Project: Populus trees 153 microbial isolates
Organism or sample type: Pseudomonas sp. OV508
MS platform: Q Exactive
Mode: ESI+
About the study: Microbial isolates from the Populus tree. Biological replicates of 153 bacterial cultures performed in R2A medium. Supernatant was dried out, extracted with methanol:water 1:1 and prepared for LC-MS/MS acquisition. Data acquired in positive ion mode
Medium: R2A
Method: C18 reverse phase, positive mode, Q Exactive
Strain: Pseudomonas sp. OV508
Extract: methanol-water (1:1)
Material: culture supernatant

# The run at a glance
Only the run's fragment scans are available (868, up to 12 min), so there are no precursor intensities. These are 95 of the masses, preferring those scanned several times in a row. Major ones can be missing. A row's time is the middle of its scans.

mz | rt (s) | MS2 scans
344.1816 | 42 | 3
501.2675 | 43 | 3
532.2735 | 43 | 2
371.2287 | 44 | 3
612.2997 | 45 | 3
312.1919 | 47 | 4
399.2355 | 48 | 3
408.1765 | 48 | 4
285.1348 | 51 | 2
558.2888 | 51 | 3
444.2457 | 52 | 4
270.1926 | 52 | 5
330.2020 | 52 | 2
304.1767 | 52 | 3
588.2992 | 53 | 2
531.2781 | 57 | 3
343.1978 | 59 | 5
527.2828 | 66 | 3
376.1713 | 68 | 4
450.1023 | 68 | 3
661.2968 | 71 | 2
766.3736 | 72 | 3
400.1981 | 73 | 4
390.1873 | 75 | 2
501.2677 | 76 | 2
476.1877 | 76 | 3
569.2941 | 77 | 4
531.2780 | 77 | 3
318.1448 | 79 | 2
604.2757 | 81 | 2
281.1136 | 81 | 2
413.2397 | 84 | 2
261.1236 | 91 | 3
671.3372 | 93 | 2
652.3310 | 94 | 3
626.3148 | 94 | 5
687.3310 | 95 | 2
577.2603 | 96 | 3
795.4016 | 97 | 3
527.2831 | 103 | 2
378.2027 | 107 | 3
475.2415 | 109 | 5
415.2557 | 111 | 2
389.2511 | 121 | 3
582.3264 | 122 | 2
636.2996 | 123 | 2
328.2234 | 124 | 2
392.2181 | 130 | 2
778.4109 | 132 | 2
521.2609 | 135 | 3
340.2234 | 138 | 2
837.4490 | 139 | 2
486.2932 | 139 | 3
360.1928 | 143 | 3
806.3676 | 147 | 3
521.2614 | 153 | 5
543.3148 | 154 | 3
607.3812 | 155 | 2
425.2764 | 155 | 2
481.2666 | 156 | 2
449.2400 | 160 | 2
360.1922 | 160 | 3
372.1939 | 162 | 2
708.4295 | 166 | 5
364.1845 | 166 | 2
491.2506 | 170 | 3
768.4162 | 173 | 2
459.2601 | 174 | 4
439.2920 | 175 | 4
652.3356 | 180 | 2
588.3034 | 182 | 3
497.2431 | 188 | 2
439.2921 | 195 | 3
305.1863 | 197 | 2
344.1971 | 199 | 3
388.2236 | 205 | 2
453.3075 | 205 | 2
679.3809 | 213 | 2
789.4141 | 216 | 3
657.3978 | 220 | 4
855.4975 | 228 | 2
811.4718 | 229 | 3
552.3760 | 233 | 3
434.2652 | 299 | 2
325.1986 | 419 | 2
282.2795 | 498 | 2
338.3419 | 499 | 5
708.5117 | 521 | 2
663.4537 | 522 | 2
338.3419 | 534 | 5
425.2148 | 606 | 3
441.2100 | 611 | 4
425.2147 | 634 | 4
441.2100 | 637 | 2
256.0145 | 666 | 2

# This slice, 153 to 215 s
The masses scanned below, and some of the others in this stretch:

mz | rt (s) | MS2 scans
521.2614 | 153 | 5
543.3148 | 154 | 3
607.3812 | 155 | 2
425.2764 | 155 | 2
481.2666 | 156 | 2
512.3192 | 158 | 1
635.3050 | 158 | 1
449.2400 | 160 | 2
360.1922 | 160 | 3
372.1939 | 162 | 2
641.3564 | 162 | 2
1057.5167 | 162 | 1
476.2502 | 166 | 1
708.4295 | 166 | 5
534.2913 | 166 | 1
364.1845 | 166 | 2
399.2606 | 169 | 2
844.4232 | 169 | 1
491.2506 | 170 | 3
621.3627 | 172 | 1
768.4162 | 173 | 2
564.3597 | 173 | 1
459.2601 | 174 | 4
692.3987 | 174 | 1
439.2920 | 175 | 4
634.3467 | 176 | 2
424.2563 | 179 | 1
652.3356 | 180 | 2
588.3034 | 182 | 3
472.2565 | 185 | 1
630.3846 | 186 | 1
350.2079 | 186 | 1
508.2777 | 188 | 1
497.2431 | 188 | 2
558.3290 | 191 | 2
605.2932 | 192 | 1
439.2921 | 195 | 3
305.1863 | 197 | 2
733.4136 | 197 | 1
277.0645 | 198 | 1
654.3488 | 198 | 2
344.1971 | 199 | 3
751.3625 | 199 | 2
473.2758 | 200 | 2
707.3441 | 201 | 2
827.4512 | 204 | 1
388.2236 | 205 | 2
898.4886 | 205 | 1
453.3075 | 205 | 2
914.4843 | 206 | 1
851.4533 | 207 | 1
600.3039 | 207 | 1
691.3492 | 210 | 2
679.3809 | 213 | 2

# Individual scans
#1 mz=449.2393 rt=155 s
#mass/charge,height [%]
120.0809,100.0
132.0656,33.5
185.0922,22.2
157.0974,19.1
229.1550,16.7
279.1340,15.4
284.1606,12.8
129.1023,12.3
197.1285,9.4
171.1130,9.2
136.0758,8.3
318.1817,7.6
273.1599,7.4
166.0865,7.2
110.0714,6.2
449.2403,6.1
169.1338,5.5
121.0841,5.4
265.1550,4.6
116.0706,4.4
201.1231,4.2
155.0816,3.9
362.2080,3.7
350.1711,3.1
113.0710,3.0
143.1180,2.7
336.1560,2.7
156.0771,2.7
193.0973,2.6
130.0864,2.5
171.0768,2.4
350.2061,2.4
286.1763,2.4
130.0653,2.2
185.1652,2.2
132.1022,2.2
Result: Ion C22H33N4O6+, likely [M+H]+ of C22H32N4O6; structure open. Likely class: Carboxylic acids and derivatives.
Assigned peaks: 449.2403 C22H33N4O6+ (precursor); 318.1817 C17H24N3O3+ (loss of C5H9NO3); 284.1606 C13H22N3O4+ (loss of C9H11NO2); 279.1340 C14H19N2O4+ (loss of C8H14N2O2); 273.1599 C16H21N2O2+ (loss of C6H12N2O4); 265.1550 C14H21N2O3+ (loss of C8H12N2O3); 229.1550 C11H21N2O3+; 201.1231 C9H17N2O3+; 197.1285 C10H17N2O2+; 185.0922 C8H13N2O3+; 171.1130 C8H15N2O2+; 169.1338 C9H17N2O+; 166.0865 C9H12NO2+; 157.0974 C7H13N2O2+; 136.0758 C8H10NO+; 132.0656 C5H10NO3+; 116.0706 C5H10NO2+; 110.0714 C5H8N3+

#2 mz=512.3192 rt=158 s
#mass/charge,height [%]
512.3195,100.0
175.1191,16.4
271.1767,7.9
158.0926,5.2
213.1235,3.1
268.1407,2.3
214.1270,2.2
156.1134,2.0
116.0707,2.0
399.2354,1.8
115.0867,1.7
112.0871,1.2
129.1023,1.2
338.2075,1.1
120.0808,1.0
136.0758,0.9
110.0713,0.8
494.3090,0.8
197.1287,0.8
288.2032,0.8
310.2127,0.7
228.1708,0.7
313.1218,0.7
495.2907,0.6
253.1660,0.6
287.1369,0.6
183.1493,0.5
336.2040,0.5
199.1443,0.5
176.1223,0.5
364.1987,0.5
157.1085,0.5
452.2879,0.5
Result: Ion C23H42N7O6+, likely [M+H]+ of C23H41N7O6; structure open. Likely class: Polypeptides.
Assigned peaks: 512.3195 C23H42N7O6+ (precursor); 494.3090 C23H40N7O5+ (loss of H2O); 399.2354 C17H31N6O5+ (loss of C6H11NO); 338.2075 C17H28N3O4+ (loss of C6H14N4O2); 310.2127 C16H28N3O3+; 288.2032 C12H26N5O3+; 271.1767 C12H23N4O3+; 268.1407 C11H18N5O3+; 228.1708 C11H22N3O2+; 213.1235 C10H17N2O3+; 197.1287 C10H17N2O2+; 175.1191 C6H15N4O2+; 158.0926 C6H12N3O2+; 156.1134 C7H14N3O+; 136.0758 C8H10NO+; 116.0707 C5H10NO2+; 115.0867 C5H11N2O+; 112.0871 C5H10N3+; 110.0713 C5H8N3+

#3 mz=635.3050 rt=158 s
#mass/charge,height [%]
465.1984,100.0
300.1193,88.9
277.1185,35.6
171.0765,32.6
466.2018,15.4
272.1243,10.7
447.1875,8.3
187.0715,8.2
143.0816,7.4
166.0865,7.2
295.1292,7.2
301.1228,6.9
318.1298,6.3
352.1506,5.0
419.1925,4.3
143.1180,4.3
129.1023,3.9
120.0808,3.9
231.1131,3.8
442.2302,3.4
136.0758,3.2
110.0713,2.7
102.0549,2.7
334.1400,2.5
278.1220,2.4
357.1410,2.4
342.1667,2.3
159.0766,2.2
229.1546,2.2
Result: Ion C29H43N6O10+, likely [M+H]+ of C29H42N6O10; structure open. Likely class: Carboxylic acids and derivatives.
Assigned peaks: 465.1984 C21H29N4O8+ (loss of C8H14N2O2); 447.1875 C21H27N4O7+ (loss of C8H16N2O3); 352.1506 C16H22N3O6+; 318.1298 C12H20N3O7+; 300.1193 C12H18N3O6+; 295.1292 C14H19N2O5+; 277.1185 C14H17N2O4+; 272.1243 C11H18N3O5+; 187.0715 C7H11N2O4+; 171.0765 C7H11N2O3+; 166.0865 C9H12NO2+; 143.1180 C7H15N2O+; 143.0816 C6H11N2O2+

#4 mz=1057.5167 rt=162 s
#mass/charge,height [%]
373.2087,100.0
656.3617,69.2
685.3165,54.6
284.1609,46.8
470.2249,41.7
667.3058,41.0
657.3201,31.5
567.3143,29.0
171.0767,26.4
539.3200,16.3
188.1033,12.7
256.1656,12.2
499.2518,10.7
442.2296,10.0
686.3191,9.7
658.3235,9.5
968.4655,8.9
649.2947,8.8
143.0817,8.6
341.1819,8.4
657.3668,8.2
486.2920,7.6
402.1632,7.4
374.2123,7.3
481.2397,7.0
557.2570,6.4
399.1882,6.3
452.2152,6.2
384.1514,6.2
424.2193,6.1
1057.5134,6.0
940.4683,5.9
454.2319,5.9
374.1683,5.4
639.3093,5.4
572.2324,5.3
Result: By mass alone: 171.0767 C7H11N2O3+, 143.0817 C6H11N2O2+.

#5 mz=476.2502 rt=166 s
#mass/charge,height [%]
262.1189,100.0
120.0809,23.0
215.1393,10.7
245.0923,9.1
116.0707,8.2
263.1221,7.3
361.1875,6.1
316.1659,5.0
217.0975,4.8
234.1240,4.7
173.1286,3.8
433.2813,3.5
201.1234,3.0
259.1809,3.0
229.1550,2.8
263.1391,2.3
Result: Ion C23H34N5O6+, likely [M+H]+ of C23H33N5O6; structure open.
Assigned peaks: 361.1875 C18H25N4O4+ (loss of C5H9NO2); 316.1659 C17H22N3O3+ (loss of C6H12N2O3); 262.1189 C13H16N3O3+; 245.0923 C13H13N2O3+; 234.1240 C12H16N3O2+; 217.0975 C12H13N2O2+; 215.1393 C10H19N2O3+; 116.0707 C5H10NO2+
Ranked candidates for C23H33N5O6 [M+H]+: CC(C)C(NC(=O)C(CC(N)=O)NC(=O)C(N)Cc1ccccc1)C(=O)N1CCCC1C(=O)O (in silico) (0.21); not listed (0.79)

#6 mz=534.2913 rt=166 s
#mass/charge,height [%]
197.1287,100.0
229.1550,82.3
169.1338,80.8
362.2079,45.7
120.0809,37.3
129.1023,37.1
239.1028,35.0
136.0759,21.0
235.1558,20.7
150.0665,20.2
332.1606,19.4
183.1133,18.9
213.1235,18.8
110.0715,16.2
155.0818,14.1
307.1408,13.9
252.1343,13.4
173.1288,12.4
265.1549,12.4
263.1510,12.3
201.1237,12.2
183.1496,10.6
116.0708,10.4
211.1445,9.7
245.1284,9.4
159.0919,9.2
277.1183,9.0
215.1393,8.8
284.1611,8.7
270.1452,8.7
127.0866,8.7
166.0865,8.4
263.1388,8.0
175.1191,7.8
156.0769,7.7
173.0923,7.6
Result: Ion C26H40N5O7+, likely [M+H]+ of C26H39N5O7; structure open. Likely class: Polypeptides.
Assigned peaks: 362.2079 C19H28N3O4+ (loss of C7H12N2O3); 332.1606 C17H22N3O4+; 307.1408 C14H19N4O4+; 284.1611 C13H22N3O4+; 277.1183 C14H17N2O4+; 270.1452 C12H20N3O4+; 265.1549 C14H21N2O3+; 263.1510 C13H19N4O2+; 263.1388 C14H19N2O3+; 252.1343 C12H18N3O3+; 245.1284 C14H17N2O2+; 239.1028 C11H15N2O4+; 235.1558 C12H19N4O+; 229.1550 C11H21N2O3+; 215.1393 C10H19N2O3+; 213.1235 C10H17N2O3+; 211.1445 C11H19N2O2+; 201.1237 C9H17N2O3+; 197.1287 C10H17N2O2+; 183.1496 C10H19N2O+; 183.1133 C9H15N2O2+; 175.1191 C6H15N4O2+; 173.1288 C8H17N2O2+; 173.0923 C7H13N2O3+; 169.1338 C9H17N2O+; 166.0865 C9H12NO2+; 159.0919 C10H11N2+; 156.0769 C6H10N3O2+; 155.0818 C7H11N2O2+; 150.0665 C7H8N3O+; 136.0759 C8H10NO+; 127.0866 C6H11N2O+; 116.0708 C5H10NO2+; 110.0715 C5H8N3+

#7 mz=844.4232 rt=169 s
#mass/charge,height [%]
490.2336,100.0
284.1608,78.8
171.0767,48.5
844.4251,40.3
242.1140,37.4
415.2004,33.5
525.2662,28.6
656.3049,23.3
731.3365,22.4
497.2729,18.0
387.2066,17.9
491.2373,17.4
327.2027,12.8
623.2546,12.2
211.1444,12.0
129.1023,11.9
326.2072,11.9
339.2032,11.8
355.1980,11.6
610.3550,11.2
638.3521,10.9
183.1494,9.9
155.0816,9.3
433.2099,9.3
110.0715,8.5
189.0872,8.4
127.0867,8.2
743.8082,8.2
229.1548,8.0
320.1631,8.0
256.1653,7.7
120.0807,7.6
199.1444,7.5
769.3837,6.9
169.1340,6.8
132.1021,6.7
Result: By mass alone: 171.0767 C7H11N2O3+, 169.1340 C9H17N2O+, 155.0816 C7H11N2O2+, 132.1021 C6H14NO2+, 127.0867 C6H11N2O+, 110.0715 C5H8N3+.

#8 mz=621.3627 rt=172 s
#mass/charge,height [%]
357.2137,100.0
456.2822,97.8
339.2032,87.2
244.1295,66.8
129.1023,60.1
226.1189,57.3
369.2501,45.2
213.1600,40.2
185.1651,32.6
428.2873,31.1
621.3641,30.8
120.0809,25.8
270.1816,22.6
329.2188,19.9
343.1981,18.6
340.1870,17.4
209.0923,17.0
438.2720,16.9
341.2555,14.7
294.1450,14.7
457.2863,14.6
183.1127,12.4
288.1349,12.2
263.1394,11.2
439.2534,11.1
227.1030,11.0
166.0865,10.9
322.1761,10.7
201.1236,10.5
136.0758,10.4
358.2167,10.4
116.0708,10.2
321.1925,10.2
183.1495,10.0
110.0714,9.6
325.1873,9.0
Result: By mass alone: 136.0758 C8H10NO+, 116.0708 C5H10NO2+, 110.0714 C5H8N3+.

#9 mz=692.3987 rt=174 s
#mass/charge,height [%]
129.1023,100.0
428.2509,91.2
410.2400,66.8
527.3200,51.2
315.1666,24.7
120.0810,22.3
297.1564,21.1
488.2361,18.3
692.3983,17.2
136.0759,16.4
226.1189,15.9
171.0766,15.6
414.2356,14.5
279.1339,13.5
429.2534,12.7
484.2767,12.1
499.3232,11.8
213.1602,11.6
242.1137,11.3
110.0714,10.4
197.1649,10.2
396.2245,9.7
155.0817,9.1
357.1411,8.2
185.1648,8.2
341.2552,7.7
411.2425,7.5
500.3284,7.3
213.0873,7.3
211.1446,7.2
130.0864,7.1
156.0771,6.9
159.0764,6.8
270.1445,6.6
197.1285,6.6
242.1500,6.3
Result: Ion C33H54N7O9+, likely [M+H]+ of C33H53N7O9; structure open.
Assigned peaks: 692.3983 C33H54N7O9+ (precursor); 499.3232 C23H43N6O6+ (loss of C10H11NO3); 488.2361 C20H34N5O9+; 484.2767 C22H38N5O7+; 428.2509 C19H34N5O6+; 414.2356 C18H32N5O6+; 357.1411 C14H21N4O7+; 341.2552 C17H33N4O3+; 315.1666 C13H23N4O5+; 297.1564 C13H21N4O4+; 279.1339 C14H19N2O4+; 270.1445 C12H20N3O4+; 242.1500 C11H20N3O3+; 242.1137 C10H16N3O4+; 226.1189 C10H16N3O3+; 213.1602 C11H21N2O2+; 213.0873 C9H13N2O4+; 211.1446 C11H19N2O2+; 197.1649 C11H21N2O+; 197.1285 C10H17N2O2+; 185.1648 C10H21N2O+; 171.0766 C7H11N2O3+; 159.0764 C6H11N2O3+; 156.0771 C6H10N3O2+; 155.0817 C7H11N2O2+; 136.0759 C8H10NO+; 130.0864 C6H12NO2+; 110.0714 C5H8N3+

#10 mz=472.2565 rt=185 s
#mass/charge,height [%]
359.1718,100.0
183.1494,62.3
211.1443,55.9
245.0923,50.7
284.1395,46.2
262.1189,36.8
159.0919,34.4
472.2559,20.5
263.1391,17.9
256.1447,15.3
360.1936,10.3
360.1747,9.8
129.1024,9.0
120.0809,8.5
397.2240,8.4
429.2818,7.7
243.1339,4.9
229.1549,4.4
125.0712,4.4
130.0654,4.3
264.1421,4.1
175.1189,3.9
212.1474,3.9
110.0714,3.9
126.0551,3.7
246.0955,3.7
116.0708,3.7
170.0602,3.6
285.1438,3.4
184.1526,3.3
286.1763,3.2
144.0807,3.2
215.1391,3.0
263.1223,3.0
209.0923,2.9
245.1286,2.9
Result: Ion C24H34N5O5+, likely [M+H]+ of C24H33N5O5; structure open. Likely class: Polypeptides.
Assigned peaks: 472.2559 C24H34N5O5+ (precursor); 397.2240 C22H29N4O3+ (loss of C2H5NO2); 359.1718 C18H23N4O4+ (loss of C6H11NO); 284.1395 C16H18N3O2+ (loss of C8H16N2O3); 263.1391 C14H19N2O3+; 262.1189 C13H16N3O3+; 256.1447 C15H18N3O+; 245.0923 C13H13N2O3+; 243.1339 C11H19N2O4+; 229.1549 C11H21N2O3+; 211.1443 C11H19N2O2+; 183.1494 C10H19N2O+; 159.0919 C10H11N2+; 130.0654 C9H8N+; 125.0712 C6H9N2O+
Ranked candidates for C24H33N5O5 [M+H]+: CC(C)CC(N)C(=O)N1CCCC1C(=O)NC(Cc1c[nH]c2ccccc12)C(=O)NCC(=O)O (in silico) (0.05); CCC(C)C(N)C(=O)N1CCCC1C(=O)NC(Cc1c[nH]c2ccccc12)C(=O)NCC(=O)O (in silico) (0.05); not listed (0.90)

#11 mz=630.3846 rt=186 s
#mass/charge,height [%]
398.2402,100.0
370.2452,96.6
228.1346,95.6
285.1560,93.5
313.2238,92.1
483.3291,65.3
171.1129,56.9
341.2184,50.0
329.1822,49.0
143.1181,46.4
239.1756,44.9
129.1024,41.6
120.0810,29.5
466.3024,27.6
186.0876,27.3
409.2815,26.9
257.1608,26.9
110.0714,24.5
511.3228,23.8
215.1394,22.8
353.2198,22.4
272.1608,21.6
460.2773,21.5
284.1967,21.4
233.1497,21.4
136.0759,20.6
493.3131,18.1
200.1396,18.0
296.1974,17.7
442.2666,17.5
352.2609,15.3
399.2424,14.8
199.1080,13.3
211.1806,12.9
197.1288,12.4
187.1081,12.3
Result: Ion C28H52N7O9+, likely [M+H]+ of C28H51N7O9; structure open. A better scan would help confirm this.
Assigned peaks: 511.3228 C24H43N6O6+ (loss of C4H9NO3); 460.2773 C20H38N5O7+ (loss of C8H14N2O2); 442.2666 C20H36N5O6+ (loss of C8H16N2O3); 313.2238 C15H29N4O3+; 296.1974 C15H26N3O3+; 285.1560 C12H21N4O4+; 284.1967 C14H26N3O3+; 272.1608 C12H22N3O4+; 257.1608 C11H21N4O3+; 239.1756 C13H23N2O2+; 233.1497 C10H21N2O4+; 228.1346 C10H18N3O3+; 215.1394 C10H19N2O3+; 211.1806 C12H23N2O+; 200.1396 C9H18N3O2+; 199.1080 C9H15N2O3+; 197.1288 C10H17N2O2+; 187.1081 C8H15N2O3+; 186.0876 C7H12N3O3+; 171.1129 C8H15N2O2+; 143.1181 C7H15N2O+; 136.0759 C8H10NO+; 110.0714 C5H8N3+

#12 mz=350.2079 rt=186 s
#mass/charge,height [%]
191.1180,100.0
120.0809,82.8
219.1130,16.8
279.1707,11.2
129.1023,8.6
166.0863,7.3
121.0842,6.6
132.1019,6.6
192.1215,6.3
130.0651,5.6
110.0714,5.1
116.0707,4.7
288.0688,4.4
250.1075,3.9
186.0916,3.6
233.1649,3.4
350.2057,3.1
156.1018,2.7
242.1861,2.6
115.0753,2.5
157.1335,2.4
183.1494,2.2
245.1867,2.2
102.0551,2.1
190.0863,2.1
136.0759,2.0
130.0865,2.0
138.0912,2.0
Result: Ion C18H28N3O4+, likely [M+H]+ of C18H27N3O4; structure open.
Assigned peaks: 350.2057 C18H28N3O4+ (precursor); 279.1707 C15H23N2O3+ (loss of C3H5NO); 219.1130 C12H15N2O2+ (loss of C6H13NO2); 191.1180 C11H15N2O+ (loss of C7H13NO3); 166.0863 C9H12NO2+ (loss of C9H16N2O2); 132.1019 C6H14NO2+; 130.0651 C9H8N+; 116.0707 C5H10NO2+; 110.0714 C5H8N3+
Ranked candidates for C18H27N3O4 [M+H]+: Ala-Phe-Leu, CC(C)CC(NC(=O)C(Cc1ccccc1)NC(=O)C(C)N)C(=O)O (0.10); Ala-Phe-Ile, CCC(C)C(NC(=O)C(Cc1ccccc1)NC(=O)C(C)N)C(=O)O (0.06); not listed (0.84)

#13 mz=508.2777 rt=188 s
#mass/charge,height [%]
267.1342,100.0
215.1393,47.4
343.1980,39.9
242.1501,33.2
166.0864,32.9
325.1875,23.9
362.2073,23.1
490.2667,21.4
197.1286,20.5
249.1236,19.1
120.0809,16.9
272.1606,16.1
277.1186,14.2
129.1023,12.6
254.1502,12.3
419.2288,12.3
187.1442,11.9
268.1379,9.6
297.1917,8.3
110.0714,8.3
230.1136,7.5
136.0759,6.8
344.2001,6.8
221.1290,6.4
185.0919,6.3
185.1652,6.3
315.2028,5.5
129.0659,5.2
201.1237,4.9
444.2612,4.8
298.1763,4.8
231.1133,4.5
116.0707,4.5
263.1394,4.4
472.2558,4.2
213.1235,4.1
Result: Ion C24H38N5O7+, likely [M+H]+ of C24H37N5O7; structure open.
Assigned peaks: 490.2667 C24H36N5O6+ (loss of H2O); 472.2558 C24H34N5O5+ (loss of 2 H2O); 444.2612 C23H34N5O4+ (loss of CH2O2 + H2O); 419.2288 C21H31N4O5+ (loss of C3H7NO2); 362.2073 C19H28N3O4+ (loss of C5H10N2O3); 343.1980 C15H27N4O5+ (loss of C9H11NO2); 325.1875 C15H25N4O4+ (loss of C9H13NO3); 315.2028 C14H27N4O4+ (loss of C10H11NO3); 298.1763 C14H24N3O4+; 277.1186 C14H17N2O4+; 272.1606 C12H22N3O4+; 267.1342 C13H19N2O4+; 263.1394 C14H19N2O3+; 254.1502 C12H20N3O3+; 249.1236 C13H17N2O3+; 242.1501 C11H20N3O3+; 231.1133 C13H15N2O2+; 230.1136 C9H16N3O4+; 221.1290 C12H17N2O2+; 215.1393 C10H19N2O3+; 213.1235 C10H17N2O3+; 201.1237 C9H17N2O3+; 197.1286 C10H17N2O2+; 187.1442 C9H19N2O2+; 185.1652 C10H21N2O+; 185.0919 C8H13N2O3+; 166.0864 C9H12NO2+; 136.0759 C8H10NO+; 129.0659 C5H9N2O2+; 116.0707 C5H10NO2+; 110.0714 C5H8N3+

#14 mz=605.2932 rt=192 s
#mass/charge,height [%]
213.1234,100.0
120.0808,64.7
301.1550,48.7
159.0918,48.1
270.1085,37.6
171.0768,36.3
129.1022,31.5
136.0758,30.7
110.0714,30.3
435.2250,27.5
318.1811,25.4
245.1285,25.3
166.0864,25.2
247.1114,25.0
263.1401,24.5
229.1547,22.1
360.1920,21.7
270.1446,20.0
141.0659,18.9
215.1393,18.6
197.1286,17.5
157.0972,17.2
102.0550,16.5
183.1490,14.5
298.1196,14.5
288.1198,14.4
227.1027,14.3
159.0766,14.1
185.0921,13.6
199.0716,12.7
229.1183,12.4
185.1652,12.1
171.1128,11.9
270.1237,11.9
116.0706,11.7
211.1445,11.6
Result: By mass alone: 171.1128 C8H15N2O2+, 171.0768 C7H11N2O3+, 159.0918 C10H11N2+, 159.0766 C6H11N2O3+, 157.0972 C7H13N2O2+, 141.0659 C6H9N2O2+, 136.0758 C8H10NO+, 116.0706 C5H10NO2+, 110.0714 C5H8N3+, 102.0550 C4H8NO2+. Possible markers: 159.0918 (tryptophan immonium), 136.0758 (tyrosine immonium), 110.0714 (histidine immonium). Formula candidates: C28H41N6O9+, score 0.14.

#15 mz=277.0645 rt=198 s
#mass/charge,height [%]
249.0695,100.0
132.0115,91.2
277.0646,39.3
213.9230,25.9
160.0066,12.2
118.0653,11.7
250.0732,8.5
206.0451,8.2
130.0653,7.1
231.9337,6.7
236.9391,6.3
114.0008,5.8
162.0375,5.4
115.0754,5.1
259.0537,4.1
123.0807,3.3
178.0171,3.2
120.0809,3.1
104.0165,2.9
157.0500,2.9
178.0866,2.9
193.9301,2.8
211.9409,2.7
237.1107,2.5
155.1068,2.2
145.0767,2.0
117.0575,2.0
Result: Ion C13H13N2O3S+, likely [M+H]+ of C13H12N2O3S; structure open.
Assigned peaks: 277.0646 C13H13N2O3S+ (precursor); 259.0537 C13H11N2O2S+ (loss of H2O); 249.0695 C12H13N2O2S+ (loss of CO); 162.0375 C9H8NS+ (loss of C4H5NO3); 160.0066 C5H6NO3S+ (loss of C8H7N); 132.0115 C4H6NO2S+ (loss of C9H7NO); 130.0653 C9H8N+ (loss of C4H5NO3S); 118.0653 C8H8N+ (loss of C5H5NO3S); 114.0008 C4H4NOS+ (loss of C9H9NO2)
Ranked candidates for C13H12N2O3S [M+H]+: O=C(O)C1CSC(c2c[nH]c3ccccc23)C(=O)N1 (in silico) (0.09); O=C(O)C1CSC(=O)C(c2c[nH]c3ccccc23)N1 (in silico) (0.04); not listed (0.87)

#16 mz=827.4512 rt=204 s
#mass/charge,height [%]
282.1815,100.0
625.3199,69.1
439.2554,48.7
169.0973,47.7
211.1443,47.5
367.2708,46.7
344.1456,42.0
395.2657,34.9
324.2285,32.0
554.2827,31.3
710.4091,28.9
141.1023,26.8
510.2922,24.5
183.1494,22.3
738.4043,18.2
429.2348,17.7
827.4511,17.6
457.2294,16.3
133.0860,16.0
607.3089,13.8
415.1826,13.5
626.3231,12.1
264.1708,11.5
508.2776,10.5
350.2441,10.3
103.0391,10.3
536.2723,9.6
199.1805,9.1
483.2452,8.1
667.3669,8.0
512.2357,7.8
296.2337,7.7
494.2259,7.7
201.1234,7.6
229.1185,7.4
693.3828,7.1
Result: By mass alone: 169.0973 C8H13N2O2+, 141.1023 C7H13N2O+, 133.0860 C6H13O3+, 103.0391 C4H7O3+. Possible markers: 133.0860 (polyethylene glycol unit).

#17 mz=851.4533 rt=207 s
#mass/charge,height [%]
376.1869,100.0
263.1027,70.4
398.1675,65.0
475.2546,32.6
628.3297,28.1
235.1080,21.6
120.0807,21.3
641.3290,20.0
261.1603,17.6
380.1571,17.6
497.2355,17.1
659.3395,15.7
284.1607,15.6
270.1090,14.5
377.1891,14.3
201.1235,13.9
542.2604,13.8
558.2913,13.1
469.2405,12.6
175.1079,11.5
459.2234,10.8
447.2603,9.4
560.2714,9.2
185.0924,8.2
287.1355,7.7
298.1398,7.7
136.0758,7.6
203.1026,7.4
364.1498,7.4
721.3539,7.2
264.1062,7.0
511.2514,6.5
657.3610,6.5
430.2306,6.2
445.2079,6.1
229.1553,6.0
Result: By mass alone: 136.0758 C8H10NO+.

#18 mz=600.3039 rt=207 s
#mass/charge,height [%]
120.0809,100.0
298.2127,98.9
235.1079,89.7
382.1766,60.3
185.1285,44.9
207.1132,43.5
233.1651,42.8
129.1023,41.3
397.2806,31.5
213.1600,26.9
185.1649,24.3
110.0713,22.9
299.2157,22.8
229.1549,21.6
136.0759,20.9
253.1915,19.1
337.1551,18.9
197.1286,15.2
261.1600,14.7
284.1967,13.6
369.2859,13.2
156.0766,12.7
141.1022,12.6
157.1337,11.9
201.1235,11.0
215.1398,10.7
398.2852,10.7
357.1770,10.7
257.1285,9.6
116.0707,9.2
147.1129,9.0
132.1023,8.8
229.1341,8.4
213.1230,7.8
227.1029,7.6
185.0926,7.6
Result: By mass alone: 157.1337 C8H17N2O+, 156.0766 C6H10N3O2+, 147.1129 C6H15N2O2+, 141.1022 C7H13N2O+, 136.0759 C8H10NO+, 132.1023 C6H14NO2+, 116.0707 C5H10NO2+, 110.0713 C5H8N3+. Possible markers: 136.0759 (tyrosine immonium), 110.0713 (histidine immonium).

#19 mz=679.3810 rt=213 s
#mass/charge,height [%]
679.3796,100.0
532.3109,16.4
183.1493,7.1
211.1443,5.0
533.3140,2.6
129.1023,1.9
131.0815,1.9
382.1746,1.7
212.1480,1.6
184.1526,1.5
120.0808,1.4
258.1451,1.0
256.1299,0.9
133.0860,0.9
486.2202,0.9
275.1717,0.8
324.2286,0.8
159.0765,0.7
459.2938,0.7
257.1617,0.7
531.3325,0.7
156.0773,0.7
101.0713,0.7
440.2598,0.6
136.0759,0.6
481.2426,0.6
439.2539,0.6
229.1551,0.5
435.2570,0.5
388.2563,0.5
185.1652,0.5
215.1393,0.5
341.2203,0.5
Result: Ion C34H52N6NaO7+, likely [M+Na]+ of C34H52N6O7; structure open. A better scan would help confirm this.
Assigned peaks: 679.3796 C34H52N6NaO7+ (precursor); 532.3109 C25H43N5NaO6+ (loss of C9H9NO); 382.1746 C19H25N3NaO4+; 324.2286 C17H30N3O3+; 275.1717 C11H23N4O4+; 258.1451 C11H20N3O4+; 256.1299 C11H18N3O4+; 211.1443 C11H19N2O2+; 183.1493 C10H19N2O+; 159.0765 C6H11N2O3+; 156.0773 C6H10N3O2+; 131.0815 C5H11N2O2+
Ranked candidates for C34H52N6O7 [M+Na]+: CC(C)C(N)C(=O)NC(C(=O)NC(C(=O)N1CCCC1C(=O)N1CCCC1C(=O)NC(Cc1ccccc1)C(=O)O)C(C)C)C(C)C (0.12); not listed (0.88)

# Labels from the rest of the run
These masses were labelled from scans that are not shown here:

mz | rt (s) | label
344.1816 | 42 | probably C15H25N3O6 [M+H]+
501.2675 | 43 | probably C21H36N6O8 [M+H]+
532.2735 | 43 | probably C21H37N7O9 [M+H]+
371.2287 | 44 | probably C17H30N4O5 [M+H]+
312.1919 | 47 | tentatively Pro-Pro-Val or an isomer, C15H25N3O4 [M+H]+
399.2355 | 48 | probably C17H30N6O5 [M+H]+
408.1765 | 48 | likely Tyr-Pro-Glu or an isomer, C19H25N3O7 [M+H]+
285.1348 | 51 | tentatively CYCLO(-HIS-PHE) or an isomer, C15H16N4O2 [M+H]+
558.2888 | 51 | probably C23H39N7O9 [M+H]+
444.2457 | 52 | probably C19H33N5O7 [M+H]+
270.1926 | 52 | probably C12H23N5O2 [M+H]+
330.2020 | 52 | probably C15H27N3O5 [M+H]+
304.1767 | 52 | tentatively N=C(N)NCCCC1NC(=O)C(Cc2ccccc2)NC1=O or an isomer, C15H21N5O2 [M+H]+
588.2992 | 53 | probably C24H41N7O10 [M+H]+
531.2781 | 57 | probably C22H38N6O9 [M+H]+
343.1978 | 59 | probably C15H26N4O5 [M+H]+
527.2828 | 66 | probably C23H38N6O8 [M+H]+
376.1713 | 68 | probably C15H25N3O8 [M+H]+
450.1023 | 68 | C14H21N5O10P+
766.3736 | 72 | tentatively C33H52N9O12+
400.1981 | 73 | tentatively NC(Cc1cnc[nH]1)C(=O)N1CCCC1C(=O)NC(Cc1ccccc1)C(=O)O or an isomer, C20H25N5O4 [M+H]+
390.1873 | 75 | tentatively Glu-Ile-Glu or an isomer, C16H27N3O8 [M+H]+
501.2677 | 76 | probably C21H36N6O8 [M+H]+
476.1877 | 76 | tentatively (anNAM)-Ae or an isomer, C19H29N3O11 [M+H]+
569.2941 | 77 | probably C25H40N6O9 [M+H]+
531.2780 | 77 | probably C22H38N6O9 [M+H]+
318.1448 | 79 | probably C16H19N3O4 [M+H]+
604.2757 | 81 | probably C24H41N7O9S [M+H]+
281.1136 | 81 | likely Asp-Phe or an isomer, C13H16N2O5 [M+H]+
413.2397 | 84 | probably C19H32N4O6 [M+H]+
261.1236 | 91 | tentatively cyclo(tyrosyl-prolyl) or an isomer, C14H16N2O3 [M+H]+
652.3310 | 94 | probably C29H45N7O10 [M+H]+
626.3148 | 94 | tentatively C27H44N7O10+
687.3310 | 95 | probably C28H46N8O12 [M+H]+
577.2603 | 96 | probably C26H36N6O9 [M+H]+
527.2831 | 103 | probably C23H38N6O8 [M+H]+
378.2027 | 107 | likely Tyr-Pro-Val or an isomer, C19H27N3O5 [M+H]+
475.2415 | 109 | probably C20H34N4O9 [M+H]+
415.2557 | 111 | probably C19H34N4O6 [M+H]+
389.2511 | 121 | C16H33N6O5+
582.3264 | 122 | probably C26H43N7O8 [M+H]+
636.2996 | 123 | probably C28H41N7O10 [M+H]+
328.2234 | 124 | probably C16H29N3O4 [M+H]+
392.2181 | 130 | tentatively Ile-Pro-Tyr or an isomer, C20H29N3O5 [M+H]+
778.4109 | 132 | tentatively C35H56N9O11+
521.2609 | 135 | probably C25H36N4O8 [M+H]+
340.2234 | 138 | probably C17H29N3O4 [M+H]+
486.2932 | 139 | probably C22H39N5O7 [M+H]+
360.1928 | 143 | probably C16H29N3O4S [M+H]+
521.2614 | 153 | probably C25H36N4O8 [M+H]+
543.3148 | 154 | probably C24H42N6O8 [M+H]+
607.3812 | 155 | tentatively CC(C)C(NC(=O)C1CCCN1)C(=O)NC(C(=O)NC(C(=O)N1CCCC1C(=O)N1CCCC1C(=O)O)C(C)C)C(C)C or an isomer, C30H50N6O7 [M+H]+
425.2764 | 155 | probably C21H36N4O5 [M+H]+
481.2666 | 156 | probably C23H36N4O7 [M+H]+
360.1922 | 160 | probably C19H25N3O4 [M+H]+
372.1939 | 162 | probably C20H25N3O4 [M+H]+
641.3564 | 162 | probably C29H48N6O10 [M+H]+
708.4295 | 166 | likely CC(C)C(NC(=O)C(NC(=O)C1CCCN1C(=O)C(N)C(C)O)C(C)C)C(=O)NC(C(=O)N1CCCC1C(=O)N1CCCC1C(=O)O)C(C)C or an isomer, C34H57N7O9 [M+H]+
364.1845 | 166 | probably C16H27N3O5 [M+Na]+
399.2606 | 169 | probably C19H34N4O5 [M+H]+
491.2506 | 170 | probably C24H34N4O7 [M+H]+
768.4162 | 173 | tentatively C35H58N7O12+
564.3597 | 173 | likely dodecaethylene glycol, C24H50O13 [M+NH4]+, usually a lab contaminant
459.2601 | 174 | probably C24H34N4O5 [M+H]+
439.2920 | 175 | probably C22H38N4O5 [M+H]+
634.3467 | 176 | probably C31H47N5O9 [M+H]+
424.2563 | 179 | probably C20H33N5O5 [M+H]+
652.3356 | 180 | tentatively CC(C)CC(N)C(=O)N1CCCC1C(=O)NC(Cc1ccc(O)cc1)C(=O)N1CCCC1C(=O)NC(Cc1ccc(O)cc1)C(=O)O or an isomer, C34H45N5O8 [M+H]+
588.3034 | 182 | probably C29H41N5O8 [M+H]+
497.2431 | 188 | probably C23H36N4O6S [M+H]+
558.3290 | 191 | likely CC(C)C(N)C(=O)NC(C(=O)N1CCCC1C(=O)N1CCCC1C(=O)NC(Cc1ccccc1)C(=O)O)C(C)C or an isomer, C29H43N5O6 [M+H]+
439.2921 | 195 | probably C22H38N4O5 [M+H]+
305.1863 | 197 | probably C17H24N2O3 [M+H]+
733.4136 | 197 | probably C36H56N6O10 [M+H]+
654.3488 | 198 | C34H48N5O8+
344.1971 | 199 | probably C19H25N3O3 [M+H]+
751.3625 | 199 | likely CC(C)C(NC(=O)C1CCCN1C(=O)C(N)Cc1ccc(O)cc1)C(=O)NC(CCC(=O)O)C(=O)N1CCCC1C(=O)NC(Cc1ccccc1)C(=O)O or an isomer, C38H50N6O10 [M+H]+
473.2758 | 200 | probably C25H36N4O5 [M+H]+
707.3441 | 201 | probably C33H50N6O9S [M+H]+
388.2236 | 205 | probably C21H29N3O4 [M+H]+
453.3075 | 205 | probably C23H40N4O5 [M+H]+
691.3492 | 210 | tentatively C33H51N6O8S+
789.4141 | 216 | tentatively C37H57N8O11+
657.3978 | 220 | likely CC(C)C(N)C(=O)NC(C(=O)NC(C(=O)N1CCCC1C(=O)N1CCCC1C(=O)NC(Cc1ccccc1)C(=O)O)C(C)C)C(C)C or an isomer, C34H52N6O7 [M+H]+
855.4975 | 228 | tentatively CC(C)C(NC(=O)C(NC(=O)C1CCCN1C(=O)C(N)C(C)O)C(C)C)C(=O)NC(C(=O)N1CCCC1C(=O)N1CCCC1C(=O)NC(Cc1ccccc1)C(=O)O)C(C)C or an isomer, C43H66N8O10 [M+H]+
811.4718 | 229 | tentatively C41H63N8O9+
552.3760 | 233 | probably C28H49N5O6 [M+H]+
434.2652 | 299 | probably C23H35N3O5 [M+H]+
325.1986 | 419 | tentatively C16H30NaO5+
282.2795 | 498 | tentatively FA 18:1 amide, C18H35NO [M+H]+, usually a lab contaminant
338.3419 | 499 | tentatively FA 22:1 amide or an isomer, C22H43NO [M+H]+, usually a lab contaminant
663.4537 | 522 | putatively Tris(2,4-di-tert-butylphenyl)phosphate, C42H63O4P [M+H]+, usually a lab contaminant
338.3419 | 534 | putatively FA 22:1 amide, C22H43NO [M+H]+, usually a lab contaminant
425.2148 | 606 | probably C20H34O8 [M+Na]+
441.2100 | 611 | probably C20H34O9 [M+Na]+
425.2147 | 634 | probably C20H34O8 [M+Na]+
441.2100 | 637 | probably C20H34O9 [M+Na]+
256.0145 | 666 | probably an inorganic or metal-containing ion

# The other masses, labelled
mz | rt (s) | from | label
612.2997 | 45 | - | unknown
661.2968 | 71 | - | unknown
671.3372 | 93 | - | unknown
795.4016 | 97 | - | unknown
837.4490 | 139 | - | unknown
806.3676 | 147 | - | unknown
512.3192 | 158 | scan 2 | probably C23H41N7O6 [M+H]+
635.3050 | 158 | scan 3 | probably C29H42N6O10 [M+H]+
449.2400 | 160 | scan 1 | probably C22H32N4O6 [M+H]+
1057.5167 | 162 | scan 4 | unknown
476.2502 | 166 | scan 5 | probably C23H33N5O6 [M+H]+
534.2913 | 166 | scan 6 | probably C26H39N5O7 [M+H]+
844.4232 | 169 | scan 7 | unknown
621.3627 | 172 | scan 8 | unknown
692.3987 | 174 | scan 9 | probably C33H53N7O9 [M+H]+
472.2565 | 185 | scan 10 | probably C24H33N5O5 [M+H]+
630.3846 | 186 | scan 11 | probably C28H51N7O9 [M+H]+
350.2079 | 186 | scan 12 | probably C18H27N3O4 [M+H]+
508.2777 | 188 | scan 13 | probably C24H37N5O7 [M+H]+
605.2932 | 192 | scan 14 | unknown
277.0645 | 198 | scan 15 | probably C13H12N2O3S [M+H]+
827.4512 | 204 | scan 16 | unknown
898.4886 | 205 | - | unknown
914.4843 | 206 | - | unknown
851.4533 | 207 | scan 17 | unknown
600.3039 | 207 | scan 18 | unknown
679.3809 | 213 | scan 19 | probably C34H52N6O7 [M+Na]+
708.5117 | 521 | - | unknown